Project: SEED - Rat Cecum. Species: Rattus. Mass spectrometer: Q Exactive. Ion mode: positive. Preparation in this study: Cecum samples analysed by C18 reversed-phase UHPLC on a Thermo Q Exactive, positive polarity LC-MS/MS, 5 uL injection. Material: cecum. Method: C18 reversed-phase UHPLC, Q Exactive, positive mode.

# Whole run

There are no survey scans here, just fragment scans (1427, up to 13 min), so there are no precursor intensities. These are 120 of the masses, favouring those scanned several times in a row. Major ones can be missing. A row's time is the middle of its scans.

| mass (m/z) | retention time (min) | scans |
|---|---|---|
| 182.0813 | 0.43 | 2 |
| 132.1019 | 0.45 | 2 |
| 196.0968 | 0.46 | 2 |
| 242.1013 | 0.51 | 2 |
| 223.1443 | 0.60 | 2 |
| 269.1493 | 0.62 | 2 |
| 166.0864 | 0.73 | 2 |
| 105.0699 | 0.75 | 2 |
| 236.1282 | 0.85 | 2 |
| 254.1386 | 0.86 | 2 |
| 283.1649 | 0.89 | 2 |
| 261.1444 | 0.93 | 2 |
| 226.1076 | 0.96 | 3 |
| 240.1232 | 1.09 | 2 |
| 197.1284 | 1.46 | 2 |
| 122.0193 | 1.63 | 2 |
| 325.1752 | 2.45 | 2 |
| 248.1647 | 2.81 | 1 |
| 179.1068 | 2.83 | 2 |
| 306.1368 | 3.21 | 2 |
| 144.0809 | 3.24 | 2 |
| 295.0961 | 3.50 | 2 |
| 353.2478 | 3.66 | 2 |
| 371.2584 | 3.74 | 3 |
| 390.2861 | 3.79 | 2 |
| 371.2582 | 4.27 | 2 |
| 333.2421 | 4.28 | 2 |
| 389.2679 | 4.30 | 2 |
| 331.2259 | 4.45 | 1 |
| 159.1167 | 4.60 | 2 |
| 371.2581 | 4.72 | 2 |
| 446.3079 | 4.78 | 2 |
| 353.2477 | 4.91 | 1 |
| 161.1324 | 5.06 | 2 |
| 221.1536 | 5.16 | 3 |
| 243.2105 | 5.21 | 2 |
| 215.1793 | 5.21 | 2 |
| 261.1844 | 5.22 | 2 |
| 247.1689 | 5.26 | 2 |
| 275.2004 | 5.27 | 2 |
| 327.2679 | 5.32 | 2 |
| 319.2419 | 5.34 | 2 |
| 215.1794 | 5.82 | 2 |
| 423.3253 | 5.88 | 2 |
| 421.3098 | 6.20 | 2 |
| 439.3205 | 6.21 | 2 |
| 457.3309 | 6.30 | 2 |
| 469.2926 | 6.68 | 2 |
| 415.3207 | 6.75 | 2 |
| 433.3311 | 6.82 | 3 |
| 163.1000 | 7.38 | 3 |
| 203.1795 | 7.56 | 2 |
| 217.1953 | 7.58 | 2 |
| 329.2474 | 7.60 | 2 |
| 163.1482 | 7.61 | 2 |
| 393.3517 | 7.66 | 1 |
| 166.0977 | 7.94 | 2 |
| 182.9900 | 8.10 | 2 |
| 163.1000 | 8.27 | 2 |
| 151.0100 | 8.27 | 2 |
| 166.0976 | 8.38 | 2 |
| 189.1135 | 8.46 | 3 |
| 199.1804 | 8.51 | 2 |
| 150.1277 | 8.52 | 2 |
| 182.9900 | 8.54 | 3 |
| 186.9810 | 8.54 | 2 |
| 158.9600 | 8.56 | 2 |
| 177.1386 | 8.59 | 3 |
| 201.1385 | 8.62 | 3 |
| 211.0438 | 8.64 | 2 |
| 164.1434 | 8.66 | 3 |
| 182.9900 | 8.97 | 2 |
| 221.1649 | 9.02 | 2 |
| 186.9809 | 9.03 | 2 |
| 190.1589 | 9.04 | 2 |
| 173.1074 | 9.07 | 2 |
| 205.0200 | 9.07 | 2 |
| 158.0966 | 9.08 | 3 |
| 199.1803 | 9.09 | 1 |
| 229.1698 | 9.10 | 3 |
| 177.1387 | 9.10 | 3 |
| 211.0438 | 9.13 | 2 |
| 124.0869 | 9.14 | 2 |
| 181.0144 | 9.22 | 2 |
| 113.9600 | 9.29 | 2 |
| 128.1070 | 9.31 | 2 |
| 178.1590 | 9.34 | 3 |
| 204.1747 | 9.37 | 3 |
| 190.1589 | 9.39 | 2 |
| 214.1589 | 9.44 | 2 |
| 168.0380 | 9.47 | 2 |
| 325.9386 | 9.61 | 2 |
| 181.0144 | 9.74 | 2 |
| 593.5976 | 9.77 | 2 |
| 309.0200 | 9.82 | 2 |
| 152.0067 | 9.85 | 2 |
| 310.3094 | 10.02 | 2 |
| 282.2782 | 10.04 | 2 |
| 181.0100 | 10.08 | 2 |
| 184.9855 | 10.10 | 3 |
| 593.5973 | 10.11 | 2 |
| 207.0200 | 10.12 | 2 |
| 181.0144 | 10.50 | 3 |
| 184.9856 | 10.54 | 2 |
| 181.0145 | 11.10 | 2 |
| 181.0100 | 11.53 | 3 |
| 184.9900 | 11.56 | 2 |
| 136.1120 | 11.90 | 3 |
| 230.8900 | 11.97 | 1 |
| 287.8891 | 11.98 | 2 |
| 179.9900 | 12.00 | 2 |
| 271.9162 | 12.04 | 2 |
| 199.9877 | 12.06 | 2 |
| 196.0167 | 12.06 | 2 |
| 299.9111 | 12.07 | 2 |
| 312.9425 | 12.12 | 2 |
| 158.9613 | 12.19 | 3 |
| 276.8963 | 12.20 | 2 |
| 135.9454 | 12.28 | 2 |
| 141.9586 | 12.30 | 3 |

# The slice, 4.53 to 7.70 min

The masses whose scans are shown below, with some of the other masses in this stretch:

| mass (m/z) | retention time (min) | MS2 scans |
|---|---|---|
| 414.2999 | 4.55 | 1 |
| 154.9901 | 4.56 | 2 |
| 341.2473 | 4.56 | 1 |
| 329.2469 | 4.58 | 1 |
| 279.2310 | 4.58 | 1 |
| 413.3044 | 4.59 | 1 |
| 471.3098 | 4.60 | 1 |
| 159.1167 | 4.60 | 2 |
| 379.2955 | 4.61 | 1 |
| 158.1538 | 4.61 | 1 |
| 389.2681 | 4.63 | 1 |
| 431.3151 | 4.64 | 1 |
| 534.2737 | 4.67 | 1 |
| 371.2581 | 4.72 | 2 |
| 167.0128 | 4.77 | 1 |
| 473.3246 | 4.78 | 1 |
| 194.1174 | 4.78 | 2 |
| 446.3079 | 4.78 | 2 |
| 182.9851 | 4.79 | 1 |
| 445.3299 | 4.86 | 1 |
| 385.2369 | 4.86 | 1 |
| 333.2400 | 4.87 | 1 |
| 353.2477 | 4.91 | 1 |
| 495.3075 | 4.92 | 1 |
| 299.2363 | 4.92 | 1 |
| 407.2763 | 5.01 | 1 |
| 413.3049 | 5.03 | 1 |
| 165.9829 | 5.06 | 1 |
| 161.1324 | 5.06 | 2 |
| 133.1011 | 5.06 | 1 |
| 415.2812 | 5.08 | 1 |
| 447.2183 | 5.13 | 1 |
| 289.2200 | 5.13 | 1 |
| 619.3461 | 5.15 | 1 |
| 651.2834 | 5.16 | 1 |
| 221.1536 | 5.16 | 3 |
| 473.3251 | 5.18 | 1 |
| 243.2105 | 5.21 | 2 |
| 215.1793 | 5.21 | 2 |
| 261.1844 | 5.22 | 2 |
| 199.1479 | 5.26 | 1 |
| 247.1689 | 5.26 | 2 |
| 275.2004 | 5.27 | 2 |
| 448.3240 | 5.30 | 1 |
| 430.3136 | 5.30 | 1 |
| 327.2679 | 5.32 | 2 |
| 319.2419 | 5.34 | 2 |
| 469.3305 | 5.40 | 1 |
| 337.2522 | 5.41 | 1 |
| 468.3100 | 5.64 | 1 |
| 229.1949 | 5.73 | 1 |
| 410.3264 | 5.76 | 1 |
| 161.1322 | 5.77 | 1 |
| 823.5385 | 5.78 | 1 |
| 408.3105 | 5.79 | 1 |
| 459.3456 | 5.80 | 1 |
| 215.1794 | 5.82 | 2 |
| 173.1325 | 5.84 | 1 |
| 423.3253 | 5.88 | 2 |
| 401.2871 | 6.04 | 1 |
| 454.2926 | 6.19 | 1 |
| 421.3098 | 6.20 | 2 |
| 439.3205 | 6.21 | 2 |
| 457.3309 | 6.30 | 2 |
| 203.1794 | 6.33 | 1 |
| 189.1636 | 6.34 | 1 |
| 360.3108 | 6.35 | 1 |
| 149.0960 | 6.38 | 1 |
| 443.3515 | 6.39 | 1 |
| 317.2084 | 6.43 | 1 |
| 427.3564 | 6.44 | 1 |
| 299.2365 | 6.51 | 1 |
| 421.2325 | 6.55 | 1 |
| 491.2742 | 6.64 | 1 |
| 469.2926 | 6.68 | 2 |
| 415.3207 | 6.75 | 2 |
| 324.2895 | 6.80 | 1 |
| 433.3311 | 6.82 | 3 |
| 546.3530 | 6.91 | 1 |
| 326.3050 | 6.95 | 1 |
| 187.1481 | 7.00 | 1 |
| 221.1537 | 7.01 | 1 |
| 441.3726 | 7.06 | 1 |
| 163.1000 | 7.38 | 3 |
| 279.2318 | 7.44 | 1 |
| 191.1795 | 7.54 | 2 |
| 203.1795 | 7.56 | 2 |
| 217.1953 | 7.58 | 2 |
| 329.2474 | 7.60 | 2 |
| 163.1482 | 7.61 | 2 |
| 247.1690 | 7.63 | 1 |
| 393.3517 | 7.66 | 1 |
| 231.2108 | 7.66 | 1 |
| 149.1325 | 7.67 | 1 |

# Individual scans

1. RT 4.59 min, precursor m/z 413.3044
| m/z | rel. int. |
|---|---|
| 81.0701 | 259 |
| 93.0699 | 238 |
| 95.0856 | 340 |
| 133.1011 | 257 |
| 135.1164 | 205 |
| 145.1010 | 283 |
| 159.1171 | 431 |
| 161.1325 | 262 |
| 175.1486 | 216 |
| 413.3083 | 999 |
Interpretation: Fragments with one fitting formula: 161.1325 C12H17+, 159.1171 C12H15+, 145.1010 C11H13+, 135.1164 C10H15+, 133.1011 C10H13+, 95.0856 C7H11+, 93.0699 C7H9+, 81.0701 C6H9+. Formula: undetermined. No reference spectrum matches.

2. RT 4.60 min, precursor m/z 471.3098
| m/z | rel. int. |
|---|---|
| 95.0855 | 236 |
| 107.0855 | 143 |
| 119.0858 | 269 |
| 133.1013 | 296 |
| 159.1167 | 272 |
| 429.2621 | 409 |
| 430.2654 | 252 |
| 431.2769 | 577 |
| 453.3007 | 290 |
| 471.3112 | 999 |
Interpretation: Composition C29H43O5+; not identified further. A better scan would help confirm this.
Assigned peaks: 95.0855 C7H11+; 107.0855 C8H11+; 119.0858 C9H11+; 133.1013 C10H13+; 159.1167 C12H15+; 429.2621 C26H37O5+ (C3H6 lost); 453.3007 C29H41O4+ (H2O lost); 471.3112 C29H43O5+ precursor

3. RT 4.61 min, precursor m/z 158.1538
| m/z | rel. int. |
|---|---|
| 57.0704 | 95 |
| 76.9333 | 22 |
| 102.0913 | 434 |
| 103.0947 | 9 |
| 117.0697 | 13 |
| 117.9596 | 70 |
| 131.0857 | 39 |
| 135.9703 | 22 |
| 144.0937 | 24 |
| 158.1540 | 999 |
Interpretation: C9H20NO+; most likely C9H19NO as [M+H]+. No structure assigned. A better scan would help confirm this.
Assigned peaks: 57.0704 C4H9+; 102.0913 C5H12NO+ (C4H8 lost); 158.1540 C9H20NO+ precursor

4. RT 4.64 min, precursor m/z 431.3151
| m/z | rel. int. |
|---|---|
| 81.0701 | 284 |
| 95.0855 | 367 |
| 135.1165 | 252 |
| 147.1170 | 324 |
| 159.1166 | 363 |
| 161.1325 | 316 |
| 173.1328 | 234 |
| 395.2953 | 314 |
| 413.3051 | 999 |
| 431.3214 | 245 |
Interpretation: Likely CC(CCCC(CO)C(=O)O)C1CCC2C3C(O)CC4CC(O)CCC4(C)C3CC(O)C12C or a close isomer (C27H46O6, [M+H-2H2O]+). Class: Steroids and steroid derivatives.
Candidates for C27H46O6 [M+H-2H2O]+, with the chance of each: CC(CCCC(CO)C(=O)O)C1CCC2C3C(O)CC4CC(O)CCC4(C)C3CC(O)C12C: 0.31; CC(CCC(O)C(C)C(=O)O)C1CCC2C3C(O)CC4CC(O)CCC4(C)C3CC(O)C12C: 0.07; CC(CC(O)CC(C)C1CCC2C3C(O)CC4CC(O)CCC4(C)C3CC(O)C12C)C(=O)O: 0.04; other: 0.58
Assigned peaks: 81.0701 C6H9+; 95.0855 C7H11+; 135.1165 C10H15+; 147.1170 C11H15+; 159.1166 C12H15+; 161.1325 C12H17+; 173.1328 C13H17+; 395.2953 C27H39O2+ (2 H2O lost); 413.3051 C27H41O3+ (H2O lost)

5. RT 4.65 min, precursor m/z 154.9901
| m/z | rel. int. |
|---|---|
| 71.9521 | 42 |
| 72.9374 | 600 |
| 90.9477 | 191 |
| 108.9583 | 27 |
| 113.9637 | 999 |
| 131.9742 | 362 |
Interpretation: Reads as inorganic or metal-containing ion.

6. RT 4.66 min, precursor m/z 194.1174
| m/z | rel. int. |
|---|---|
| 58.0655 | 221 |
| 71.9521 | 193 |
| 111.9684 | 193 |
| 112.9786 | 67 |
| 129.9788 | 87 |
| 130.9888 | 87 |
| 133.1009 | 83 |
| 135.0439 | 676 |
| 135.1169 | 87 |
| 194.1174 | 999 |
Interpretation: C11H16NO2+; most likely C11H16NO2 as [M]+. No structure assigned.
Candidates for C11H16NO2 [M]+, with the chance of each: (4-carboxyphenyl)methyl-trimethylazanium, C[N+](C)(C)Cc1ccc(C(=O)O)cc1: 0.48; (3-carboxyphenyl)methyl-trimethylazanium, C[N+](C)(C)Cc1cccc(C(=O)O)c1: 0.03; other: 0.49
Assigned peaks: 58.0655 C3H8N+; 133.1009 C10H13+ (CH3NO2 lost); 135.0439 C8H7O2+ (C3H9N lost); 135.1169 C10H15+ (CHNO2 lost); 194.1174 C11H16NO2+ precursor

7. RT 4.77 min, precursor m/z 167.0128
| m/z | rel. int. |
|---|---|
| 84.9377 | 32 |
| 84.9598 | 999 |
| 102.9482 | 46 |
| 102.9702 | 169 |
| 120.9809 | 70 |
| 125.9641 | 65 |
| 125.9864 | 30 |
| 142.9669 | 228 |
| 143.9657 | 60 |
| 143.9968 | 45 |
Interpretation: Reads as inorganic or metal-containing ion.

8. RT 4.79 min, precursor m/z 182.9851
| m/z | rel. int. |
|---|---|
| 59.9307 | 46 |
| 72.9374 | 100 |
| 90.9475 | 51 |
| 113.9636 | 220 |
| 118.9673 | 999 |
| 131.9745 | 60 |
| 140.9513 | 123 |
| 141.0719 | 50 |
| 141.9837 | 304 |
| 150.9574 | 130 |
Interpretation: Reads as inorganic or metal-containing ion.

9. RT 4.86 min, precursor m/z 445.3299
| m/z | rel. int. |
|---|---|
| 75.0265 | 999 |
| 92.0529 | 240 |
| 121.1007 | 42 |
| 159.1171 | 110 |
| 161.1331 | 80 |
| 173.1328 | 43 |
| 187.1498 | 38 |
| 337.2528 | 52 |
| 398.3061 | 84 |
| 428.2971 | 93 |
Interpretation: Tentative composition C28H45O4+. A better scan would help confirm this. Some main peaks are unassigned, so the spectrum may be mixed.

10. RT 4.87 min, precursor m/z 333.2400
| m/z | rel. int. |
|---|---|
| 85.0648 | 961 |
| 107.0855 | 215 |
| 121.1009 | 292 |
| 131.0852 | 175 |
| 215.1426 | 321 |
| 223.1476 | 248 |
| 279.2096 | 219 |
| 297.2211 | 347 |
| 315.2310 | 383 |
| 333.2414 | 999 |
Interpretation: Precursor loses 3 H2O to 279.2096. Fragments with one fitting formula: 131.0852 C10H11+, 121.1009 C9H13+, 107.0855 C8H11+, 85.0648 C5H9O+. Formula: undetermined. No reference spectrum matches.

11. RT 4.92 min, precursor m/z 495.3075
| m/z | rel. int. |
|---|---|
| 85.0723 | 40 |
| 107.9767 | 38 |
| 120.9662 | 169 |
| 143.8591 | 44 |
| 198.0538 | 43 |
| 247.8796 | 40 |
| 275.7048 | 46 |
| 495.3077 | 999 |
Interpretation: Composition C29H44NaO5+; not identified further. This ion alone may not settle the call.

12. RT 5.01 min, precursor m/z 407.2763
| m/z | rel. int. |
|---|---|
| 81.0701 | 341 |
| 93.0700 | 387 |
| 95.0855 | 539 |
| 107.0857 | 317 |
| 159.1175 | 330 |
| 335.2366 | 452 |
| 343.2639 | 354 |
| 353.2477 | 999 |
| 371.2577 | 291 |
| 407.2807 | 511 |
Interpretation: Fragments with one fitting formula: 107.0857 C8H11+, 95.0855 C7H11+, 93.0700 C7H9+, 81.0701 C6H9+. Formula: undetermined. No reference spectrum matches.

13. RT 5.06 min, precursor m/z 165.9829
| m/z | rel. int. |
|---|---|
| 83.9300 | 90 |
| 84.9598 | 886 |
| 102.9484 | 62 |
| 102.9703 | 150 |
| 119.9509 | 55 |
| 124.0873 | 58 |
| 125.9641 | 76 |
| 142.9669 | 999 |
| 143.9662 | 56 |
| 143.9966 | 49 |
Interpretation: Reads as inorganic or metal-containing ion.

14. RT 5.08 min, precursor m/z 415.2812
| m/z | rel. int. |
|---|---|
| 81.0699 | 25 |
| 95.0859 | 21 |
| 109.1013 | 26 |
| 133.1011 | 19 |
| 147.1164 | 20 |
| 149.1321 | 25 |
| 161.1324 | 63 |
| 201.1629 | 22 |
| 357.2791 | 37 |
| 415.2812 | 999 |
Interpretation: C24H40NaO4+; most likely C24H40O4 as [M+Na]+. No structure assigned.
Candidates for C24H40O4 [M+Na]+, with the chance of each: CC(CCC(=O)O)C1CCC2C3CCC4CC(O)CCC4(C)C3C(O)CC12C: 0.14; Deoxycholic acid, CC(CCC(=O)O)C1CCC2C3CCC4CC(O)CCC4(C)C3CC(O)C12C: 0.09; CC(CCC(=O)O)C1CC(O)C2C3CCC4CC(O)CCC4(C)C3CCC12C: 0.08; 1beta,3alpha-Dihydroxy-5beta-cholan-24-oic Acid, CC(CCC(=O)O)C1CCC2C3CCC4CC(O)CC(O)C4(C)C3CCC12C: 0.07; ChenoDeoxyCholic acid, CC(CCC(=O)O)C1CCC2C3C(O)CC4CC(O)CCC4(C)C3CCC12C: 0.07; other: 0.55
Assigned peaks: 81.0699 C6H9+; 95.0859 C7H11+; 109.1013 C8H13+; 133.1011 C10H13+; 147.1164 C11H15+; 149.1321 C11H17+; 161.1324 C12H17+; 201.1629 C15H21+; 357.2791 C24H37O2+; 415.2812 C24H40NaO4+ precursor

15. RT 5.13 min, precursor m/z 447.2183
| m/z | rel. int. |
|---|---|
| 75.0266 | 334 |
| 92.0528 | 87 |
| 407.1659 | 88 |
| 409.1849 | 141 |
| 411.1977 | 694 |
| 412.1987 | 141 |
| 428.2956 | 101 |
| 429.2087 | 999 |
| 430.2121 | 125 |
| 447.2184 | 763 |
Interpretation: Precursor loses H2O to 429.2087, 2 H2O to 411.1977. Candidate ion formulas, none certain: C25H35O5S+ 0.13. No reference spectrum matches.

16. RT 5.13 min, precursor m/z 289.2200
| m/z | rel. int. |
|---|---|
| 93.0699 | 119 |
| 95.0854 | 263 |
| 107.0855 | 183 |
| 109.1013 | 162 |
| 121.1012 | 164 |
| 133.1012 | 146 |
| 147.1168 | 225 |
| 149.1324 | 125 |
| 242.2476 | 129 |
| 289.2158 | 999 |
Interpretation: Formula: undetermined. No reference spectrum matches.

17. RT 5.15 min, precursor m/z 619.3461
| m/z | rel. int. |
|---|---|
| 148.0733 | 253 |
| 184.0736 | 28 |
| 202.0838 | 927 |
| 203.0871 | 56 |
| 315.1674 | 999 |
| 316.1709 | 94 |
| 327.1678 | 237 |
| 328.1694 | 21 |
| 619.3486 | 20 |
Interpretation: [M+Na]+ of C33H48N4O6, probably Stercobilinogen, CCC1C(=O)NC(Cc2[nH]c(Cc3[nH]c(CC4NC(=O)C(C)C4CC)c(C)c3CCC(=O)O)c(CCC(=O)O)c2C)C1C.
Candidates for C33H48N4O6 [M+Na]+, with the chance of each: Stercobilinogen, CCC1C(=O)NC(Cc2[nH]c(Cc3[nH]c(CC4NC(=O)C(C)C4CC)c(C)c3CCC(=O)O)c(CCC(=O)O)c2C)C1C: 0.77; other: 0.23
Assigned peaks: 148.0733 C7H11NNaO+; 202.0838 C10H13NNaO2+; 315.1674 C16H24N2NaO3+; 327.1678 C17H24N2NaO3+; 619.3486 C33H48N4NaO6+ precursor

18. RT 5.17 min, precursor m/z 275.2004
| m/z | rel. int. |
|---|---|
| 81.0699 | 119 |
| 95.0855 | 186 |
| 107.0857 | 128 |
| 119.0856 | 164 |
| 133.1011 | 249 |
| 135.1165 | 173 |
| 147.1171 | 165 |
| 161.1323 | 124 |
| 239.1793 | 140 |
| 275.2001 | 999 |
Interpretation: Precursor loses 2 H2O to 239.1793. Fragments with one fitting formula: 161.1323 C12H17+, 147.1171 C11H15+, 135.1165 C10H15+, 133.1011 C10H13+, 119.0856 C9H11+, 107.0857 C8H11+, 95.0855 C7H11+, 81.0699 C6H9+. Formula: undetermined. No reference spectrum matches.

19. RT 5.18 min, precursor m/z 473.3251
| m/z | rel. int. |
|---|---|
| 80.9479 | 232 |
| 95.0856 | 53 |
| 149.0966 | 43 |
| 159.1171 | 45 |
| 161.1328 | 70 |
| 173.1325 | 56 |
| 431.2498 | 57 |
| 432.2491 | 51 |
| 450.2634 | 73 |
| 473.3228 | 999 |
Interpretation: Fragments with one fitting formula: 173.1325 C13H17+, 161.1328 C12H17+, 159.1171 C12H15+, 149.0966 C10H13O+, 95.0856 C7H11+. Formula: undetermined. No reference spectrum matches.

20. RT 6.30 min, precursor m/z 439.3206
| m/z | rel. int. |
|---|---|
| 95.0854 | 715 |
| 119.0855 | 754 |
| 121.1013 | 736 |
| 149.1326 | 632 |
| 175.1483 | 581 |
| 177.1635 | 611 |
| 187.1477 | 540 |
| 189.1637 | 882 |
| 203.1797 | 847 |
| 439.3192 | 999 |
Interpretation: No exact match. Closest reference: 3-Hydroxy-11-ursen-28,13-olide, CC1CCC23CCC4(C)C5(C)CCC6C(C)(C)C(O)CCC6(C)C5C=CC4(OC2=O)C3C1C ([M+H-H2O]+ 437.3414), shifted by +1.9793 (+O -CH2). That gives C29H43O3+. The scaffold is a hypothesis.
Assigned peaks: 95.0854 C7H11+; 119.0855 C9H11+; 121.1013 C9H13+; 149.1326 C11H17+; 175.1483 C13H19+; 177.1635 C13H21+; 187.1477 C14H19+; 189.1637 C14H21+; 203.1797 C15H23+; 439.3192 C29H43O3+ precursor

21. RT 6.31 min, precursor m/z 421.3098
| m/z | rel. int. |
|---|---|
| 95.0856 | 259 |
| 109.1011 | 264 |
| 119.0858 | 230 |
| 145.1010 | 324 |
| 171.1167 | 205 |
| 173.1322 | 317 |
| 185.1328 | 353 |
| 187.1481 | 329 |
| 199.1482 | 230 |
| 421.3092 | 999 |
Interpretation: Composition C29H41O2+; not identified further.
Assigned peaks: 95.0856 C7H11+; 109.1011 C8H13+; 119.0858 C9H11+; 145.1010 C11H13+; 171.1167 C13H15+; 173.1322 C13H17+; 185.1328 C14H17+; 187.1481 C14H19+; 199.1482 C15H19+; 421.3092 C29H41O2+ precursor

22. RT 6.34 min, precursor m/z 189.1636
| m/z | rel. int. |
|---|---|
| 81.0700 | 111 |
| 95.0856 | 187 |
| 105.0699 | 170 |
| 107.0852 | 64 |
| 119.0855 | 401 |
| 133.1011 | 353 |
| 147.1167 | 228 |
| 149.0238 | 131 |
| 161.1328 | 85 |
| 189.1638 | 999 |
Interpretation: Composition C14H21+; not identified further.
Assigned peaks: 81.0700 C6H9+; 95.0856 C7H11+ (C7H10 lost); 105.0699 C8H9+ (C6H12 lost); 107.0852 C8H11+ (C6H10 lost); 119.0855 C9H11+ (C5H10 lost); 133.1011 C10H13+ (C4H8 lost); 147.1167 C11H15+ (C3H6 lost); 161.1328 C12H17+ (C2H4 lost); 189.1638 C14H21+ precursor

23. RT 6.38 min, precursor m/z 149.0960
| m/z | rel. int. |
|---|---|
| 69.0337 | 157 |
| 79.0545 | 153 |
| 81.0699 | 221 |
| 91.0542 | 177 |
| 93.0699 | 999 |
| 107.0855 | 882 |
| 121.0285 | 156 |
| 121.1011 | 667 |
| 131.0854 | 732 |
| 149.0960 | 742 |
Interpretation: Composition C10H13O+; not identified further.
Assigned peaks: 69.0337 C4H5O+ (C6H8 lost); 79.0545 C6H7+ (C4H6O lost); 81.0699 C6H9+ (C4H4O lost); 91.0542 C7H7+ (C3H6O lost); 93.0699 C7H9+ (C3H4O lost); 107.0855 C8H11+ (C2H2O lost); 121.1011 C9H13+ (CO lost); 131.0854 C10H11+ (H2O lost); 149.0960 C10H13O+ precursor

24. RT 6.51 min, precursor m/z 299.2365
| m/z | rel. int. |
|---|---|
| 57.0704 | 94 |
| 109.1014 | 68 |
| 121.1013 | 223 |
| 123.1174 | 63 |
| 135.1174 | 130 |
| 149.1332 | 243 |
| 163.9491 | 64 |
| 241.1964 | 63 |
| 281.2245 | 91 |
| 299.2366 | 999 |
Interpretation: Composition C21H31O+; not identified further.
Assigned peaks: 57.0704 C4H9+; 109.1014 C8H13+; 121.1013 C9H13+; 123.1174 C9H15+; 135.1174 C10H15+; 149.1332 C11H17+; 299.2366 C21H31O+ precursor

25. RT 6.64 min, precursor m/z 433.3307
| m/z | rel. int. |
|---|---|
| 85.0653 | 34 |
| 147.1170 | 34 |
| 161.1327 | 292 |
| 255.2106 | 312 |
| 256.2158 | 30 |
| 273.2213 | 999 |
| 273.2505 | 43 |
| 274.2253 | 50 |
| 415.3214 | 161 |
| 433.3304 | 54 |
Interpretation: Composition C27H45O4+; not identified further.
Assigned peaks: 161.1327 C12H17+; 255.2106 C19H27+; 273.2213 C19H29O+; 415.3214 C27H43O3+ (H2O lost); 433.3304 C27H45O4+ precursor

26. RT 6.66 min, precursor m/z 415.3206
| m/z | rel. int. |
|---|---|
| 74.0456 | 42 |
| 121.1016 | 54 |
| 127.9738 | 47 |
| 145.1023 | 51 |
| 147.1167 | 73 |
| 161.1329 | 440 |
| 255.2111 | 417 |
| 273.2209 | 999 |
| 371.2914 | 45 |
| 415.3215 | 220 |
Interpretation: Composition C27H43O3+; not identified further.
Assigned peaks: 121.1016 C9H13+; 147.1167 C11H15+; 161.1329 C12H17+; 255.2111 C19H27+; 273.2209 C19H29O+; 415.3215 C27H43O3+ precursor

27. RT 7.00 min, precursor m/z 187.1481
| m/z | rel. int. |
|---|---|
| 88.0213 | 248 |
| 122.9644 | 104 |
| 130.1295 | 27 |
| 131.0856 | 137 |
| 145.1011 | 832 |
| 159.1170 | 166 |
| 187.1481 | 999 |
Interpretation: Composition C14H19+; not identified further.
Assigned peaks: 131.0856 C10H11+ (C4H8 lost); 145.1011 C11H13+ (C3H6 lost); 159.1170 C12H15+ (C2H4 lost); 187.1481 C14H19+ precursor

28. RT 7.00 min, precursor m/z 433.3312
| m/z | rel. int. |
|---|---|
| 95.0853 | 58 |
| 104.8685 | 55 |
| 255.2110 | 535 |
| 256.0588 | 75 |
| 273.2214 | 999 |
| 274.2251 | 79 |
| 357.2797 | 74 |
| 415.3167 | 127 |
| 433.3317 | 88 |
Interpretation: Composition C27H45O4+; not identified further.
Assigned peaks: 95.0853 C7H11+; 255.2110 C19H27+; 273.2214 C19H29O+; 357.2797 C24H37O2+ (C3H8O2 lost); 433.3317 C27H45O4+ precursor

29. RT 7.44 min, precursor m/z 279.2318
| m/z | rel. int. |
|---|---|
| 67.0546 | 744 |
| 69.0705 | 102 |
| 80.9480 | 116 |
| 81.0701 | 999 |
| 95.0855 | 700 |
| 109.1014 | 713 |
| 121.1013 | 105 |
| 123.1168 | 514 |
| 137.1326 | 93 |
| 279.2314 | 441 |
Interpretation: Composition C18H31O2+; not identified further. Class: Fatty Acyls.
Assigned peaks: 67.0546 C5H7+; 69.0705 C5H9+; 81.0701 C6H9+; 95.0855 C7H11+; 109.1014 C8H13+; 121.1013 C9H13+; 123.1168 C9H15+; 137.1326 C10H17+; 279.2314 C18H31O2+ precursor

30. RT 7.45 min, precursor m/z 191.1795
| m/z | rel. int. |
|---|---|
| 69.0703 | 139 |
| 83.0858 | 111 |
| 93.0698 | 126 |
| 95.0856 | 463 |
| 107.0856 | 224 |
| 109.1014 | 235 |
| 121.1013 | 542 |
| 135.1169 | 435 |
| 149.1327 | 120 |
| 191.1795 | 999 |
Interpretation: Composition C14H23+; not identified further.
Assigned peaks: 69.0703 C5H9+; 83.0858 C6H11+; 93.0698 C7H9+ (C7H14 lost); 95.0856 C7H11+ (C7H12 lost); 107.0856 C8H11+ (C6H12 lost); 109.1014 C8H13+ (C6H10 lost); 121.1013 C9H13+ (C5H10 lost); 135.1169 C10H15+ (C4H8 lost); 149.1327 C11H17+ (C3H6 lost); 191.1795 C14H23+ precursor

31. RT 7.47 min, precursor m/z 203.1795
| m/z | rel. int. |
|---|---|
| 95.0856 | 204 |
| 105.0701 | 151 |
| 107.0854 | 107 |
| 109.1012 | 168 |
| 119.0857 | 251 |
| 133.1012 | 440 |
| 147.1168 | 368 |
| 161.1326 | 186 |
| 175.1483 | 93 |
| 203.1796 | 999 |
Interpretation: Composition C15H23+; not identified further.
Assigned peaks: 95.0856 C7H11+; 105.0701 C8H9+ (C7H14 lost); 107.0854 C8H11+ (C7H12 lost); 109.1012 C8H13+ (C7H10 lost); 119.0857 C9H11+ (C6H12 lost); 133.1012 C10H13+ (C5H10 lost); 147.1168 C11H15+ (C4H8 lost); 161.1326 C12H17+ (C3H6 lost); 175.1483 C13H19+ (C2H4 lost); 203.1796 C15H23+ precursor

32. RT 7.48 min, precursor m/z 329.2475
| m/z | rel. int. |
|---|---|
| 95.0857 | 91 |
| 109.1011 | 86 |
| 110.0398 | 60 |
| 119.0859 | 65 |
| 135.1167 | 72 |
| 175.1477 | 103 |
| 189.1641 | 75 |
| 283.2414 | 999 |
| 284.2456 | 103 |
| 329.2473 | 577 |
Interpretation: Composition C22H33O2+; not identified further.
Assigned peaks: 95.0857 C7H11+; 109.1011 C8H13+; 119.0859 C9H11+; 135.1167 C10H15+; 175.1477 C13H19+; 189.1641 C14H21+; 283.2414 C21H31+ (CH2O2 lost); 329.2473 C22H33O2+ precursor

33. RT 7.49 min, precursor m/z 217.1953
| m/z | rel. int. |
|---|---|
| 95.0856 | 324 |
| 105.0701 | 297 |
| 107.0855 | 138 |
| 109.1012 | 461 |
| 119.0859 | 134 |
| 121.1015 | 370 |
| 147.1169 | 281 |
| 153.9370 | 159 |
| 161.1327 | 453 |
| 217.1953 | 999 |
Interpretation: Composition C16H25+; not identified further.
Assigned peaks: 95.0856 C7H11+; 105.0701 C8H9+; 107.0855 C8H11+; 109.1012 C8H13+; 119.0859 C9H11+ (C7H14 lost); 121.1015 C9H13+ (C7H12 lost); 147.1169 C11H15+ (C5H10 lost); 161.1327 C12H17+ (C4H8 lost); 217.1953 C16H25+ precursor

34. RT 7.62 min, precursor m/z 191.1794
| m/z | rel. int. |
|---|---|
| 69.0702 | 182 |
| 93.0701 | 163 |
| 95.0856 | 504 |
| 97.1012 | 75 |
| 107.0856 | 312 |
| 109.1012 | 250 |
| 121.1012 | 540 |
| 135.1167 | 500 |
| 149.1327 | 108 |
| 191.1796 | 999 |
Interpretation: Composition C14H23+; not identified further.
Assigned peaks: 69.0702 C5H9+; 93.0701 C7H9+ (C7H14 lost); 95.0856 C7H11+ (C7H12 lost); 97.1012 C7H13+ (C7H10 lost); 107.0856 C8H11+ (C6H12 lost); 109.1012 C8H13+ (C6H10 lost); 121.1012 C9H13+ (C5H10 lost); 135.1167 C10H15+ (C4H8 lost); 149.1327 C11H17+ (C3H6 lost); 191.1796 C14H23+ precursor

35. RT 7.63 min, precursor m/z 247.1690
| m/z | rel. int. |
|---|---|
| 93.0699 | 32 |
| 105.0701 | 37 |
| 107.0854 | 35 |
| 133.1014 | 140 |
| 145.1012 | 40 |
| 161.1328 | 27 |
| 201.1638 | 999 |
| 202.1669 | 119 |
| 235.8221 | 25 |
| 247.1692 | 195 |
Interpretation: Composition C16H23O2+; not identified further.
Assigned peaks: 133.1014 C10H13+; 201.1638 C15H21+ (CH2O2 lost); 247.1692 C16H23O2+ precursor

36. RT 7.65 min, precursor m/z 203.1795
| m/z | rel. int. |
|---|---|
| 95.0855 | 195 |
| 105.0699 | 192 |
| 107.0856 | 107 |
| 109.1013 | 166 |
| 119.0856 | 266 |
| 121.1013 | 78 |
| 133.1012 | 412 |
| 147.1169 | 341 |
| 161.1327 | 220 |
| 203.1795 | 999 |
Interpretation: Composition C15H23+; not identified further.
Assigned peaks: 95.0855 C7H11+; 105.0699 C8H9+ (C7H14 lost); 107.0856 C8H11+ (C7H12 lost); 109.1013 C8H13+ (C7H10 lost); 119.0856 C9H11+ (C6H12 lost); 121.1013 C9H13+ (C6H10 lost); 133.1012 C10H13+ (C5H10 lost); 147.1169 C11H15+ (C4H8 lost); 161.1327 C12H17+ (C3H6 lost); 203.1795 C15H23+ precursor

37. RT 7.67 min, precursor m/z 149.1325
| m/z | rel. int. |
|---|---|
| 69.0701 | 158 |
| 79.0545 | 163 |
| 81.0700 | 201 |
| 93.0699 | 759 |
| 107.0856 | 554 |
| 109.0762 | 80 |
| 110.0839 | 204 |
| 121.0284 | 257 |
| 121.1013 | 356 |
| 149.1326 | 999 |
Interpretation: Composition C11H17+; not identified further.
Assigned peaks: 69.0701 C5H9+ (C6H8 lost); 79.0545 C6H7+ (C5H10 lost); 81.0700 C6H9+ (C5H8 lost); 93.0699 C7H9+ (C4H8 lost); 107.0856 C8H11+ (C3H6 lost); 121.1013 C9H13+ (C2H4 lost); 149.1326 C11H17+ precursor

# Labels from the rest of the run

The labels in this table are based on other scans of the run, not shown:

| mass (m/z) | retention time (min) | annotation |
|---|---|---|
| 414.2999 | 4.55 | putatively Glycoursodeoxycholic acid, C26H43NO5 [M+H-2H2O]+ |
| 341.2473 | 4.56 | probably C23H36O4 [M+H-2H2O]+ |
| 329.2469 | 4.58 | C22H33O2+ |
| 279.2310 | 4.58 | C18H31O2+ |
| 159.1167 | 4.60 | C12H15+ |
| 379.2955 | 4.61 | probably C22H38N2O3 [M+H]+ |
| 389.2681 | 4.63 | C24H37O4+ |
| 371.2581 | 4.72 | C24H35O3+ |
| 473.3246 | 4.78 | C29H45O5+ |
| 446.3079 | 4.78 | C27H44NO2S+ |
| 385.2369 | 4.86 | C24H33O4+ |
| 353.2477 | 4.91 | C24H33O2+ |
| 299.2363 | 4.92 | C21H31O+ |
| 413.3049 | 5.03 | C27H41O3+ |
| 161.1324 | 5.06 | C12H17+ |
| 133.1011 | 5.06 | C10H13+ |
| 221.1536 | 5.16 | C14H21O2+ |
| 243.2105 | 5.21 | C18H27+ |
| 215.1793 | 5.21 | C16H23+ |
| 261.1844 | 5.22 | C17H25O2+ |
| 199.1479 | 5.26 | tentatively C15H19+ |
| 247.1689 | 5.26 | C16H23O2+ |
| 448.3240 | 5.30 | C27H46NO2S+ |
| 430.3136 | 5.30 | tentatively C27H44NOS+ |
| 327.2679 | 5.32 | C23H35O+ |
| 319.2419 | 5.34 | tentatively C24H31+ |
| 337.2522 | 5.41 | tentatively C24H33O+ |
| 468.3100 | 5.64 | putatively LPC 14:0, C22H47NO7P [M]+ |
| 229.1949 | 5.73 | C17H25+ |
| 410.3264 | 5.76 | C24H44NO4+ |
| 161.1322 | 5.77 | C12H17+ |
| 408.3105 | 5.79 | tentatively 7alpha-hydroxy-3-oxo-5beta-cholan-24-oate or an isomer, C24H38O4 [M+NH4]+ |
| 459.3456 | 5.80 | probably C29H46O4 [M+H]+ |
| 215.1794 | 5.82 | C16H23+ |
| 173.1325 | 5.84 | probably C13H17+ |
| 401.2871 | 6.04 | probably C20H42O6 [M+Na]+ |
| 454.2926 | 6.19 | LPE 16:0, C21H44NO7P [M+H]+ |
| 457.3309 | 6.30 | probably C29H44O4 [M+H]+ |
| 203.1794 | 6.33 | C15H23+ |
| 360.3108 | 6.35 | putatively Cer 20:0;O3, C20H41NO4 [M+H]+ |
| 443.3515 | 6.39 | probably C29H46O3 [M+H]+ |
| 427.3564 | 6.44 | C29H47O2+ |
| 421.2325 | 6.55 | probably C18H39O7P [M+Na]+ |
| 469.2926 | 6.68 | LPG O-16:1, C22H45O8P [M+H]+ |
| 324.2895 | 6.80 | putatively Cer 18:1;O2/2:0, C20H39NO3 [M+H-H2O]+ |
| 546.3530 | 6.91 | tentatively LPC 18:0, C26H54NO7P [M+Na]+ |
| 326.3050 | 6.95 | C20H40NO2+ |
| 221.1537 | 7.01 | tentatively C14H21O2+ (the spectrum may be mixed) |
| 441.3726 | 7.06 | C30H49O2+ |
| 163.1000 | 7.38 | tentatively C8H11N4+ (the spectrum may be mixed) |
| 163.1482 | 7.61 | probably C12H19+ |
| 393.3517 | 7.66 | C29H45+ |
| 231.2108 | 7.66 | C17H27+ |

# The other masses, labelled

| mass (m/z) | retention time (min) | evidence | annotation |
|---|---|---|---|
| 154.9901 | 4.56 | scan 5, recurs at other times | probably an inorganic or metal-containing ion (perhaps background, or a peak's tail) |
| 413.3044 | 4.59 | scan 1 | unlabelled |
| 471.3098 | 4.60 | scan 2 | probably C29H43O5+ |
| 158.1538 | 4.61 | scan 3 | probably C9H19NO [M+H]+ |
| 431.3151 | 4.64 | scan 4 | likely CC(CCCC(CO)C(=O)O)C1CCC2C3C(O)CC4CC(O)CCC4(C)C3CC(O)C12C or an isomer, C27H46O6 [M+H-2H2O]+ |
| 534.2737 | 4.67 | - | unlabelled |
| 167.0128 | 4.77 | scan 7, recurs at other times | probably an inorganic or metal-containing ion (perhaps background, or a peak's tail) |
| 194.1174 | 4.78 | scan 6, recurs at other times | probably C11H16NO2 [M]+ (perhaps background, or a peak's tail) |
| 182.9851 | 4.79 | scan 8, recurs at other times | probably an inorganic or metal-containing ion (perhaps background, or a peak's tail) |
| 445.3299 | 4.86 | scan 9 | tentatively C28H45O4+ (the spectrum may be mixed) |
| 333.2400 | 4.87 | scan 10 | unlabelled |
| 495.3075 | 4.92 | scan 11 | probably C29H44NaO5+ |
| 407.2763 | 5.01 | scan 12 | unlabelled |
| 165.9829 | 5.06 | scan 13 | probably an inorganic or metal-containing ion |
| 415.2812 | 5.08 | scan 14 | probably C24H40O4 [M+Na]+ |
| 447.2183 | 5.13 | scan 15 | unlabelled |
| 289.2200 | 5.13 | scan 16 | unlabelled |
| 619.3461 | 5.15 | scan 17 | likely Stercobilinogen, C33H48N4O6 [M+Na]+ |
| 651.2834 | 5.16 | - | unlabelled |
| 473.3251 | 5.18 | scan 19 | unlabelled |
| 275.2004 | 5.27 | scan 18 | unlabelled |
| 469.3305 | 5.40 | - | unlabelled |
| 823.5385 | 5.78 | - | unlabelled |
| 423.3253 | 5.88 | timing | probably [M+H-2H2O]+ of the molecule that gives 459.3456 (C29H46O4) |
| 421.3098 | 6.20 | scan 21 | C29H41O2+ |
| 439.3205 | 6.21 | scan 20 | C29H43O3+ |
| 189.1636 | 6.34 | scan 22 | C14H21+ |
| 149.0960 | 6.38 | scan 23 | C10H13O+ |
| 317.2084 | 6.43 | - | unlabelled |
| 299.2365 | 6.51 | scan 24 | C21H31O+ |
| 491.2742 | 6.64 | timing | probably [M+Na]+ of the molecule that gives 469.2926 (LPG O-16:1) |
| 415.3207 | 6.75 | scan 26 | C27H43O3+ |
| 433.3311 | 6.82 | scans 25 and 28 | C27H45O4+ |
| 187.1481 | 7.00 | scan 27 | C14H19+ |
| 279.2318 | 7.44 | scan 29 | C18H31O2+ |
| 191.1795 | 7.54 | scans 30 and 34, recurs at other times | C14H23+ (perhaps background, or a peak's tail) |
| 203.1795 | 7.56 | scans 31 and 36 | C15H23+ |
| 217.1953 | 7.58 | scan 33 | C16H25+ |
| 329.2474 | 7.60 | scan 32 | C22H33O2+ |
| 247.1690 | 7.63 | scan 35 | C16H23O2+ |
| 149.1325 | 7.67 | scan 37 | C11H17+ |

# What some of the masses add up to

- At 5.80 min, 2 masses probably come from one molecule, C29H46O4: 459.3456 [M+H]+ and 423.3253 [M+H-2H2O]+.
- At 6.68 min, 2 masses probably come from one molecule, LPG O-16:1 (C22H45O8P): 469.2926 [M+H]+ and 491.2742 [M+Na]+.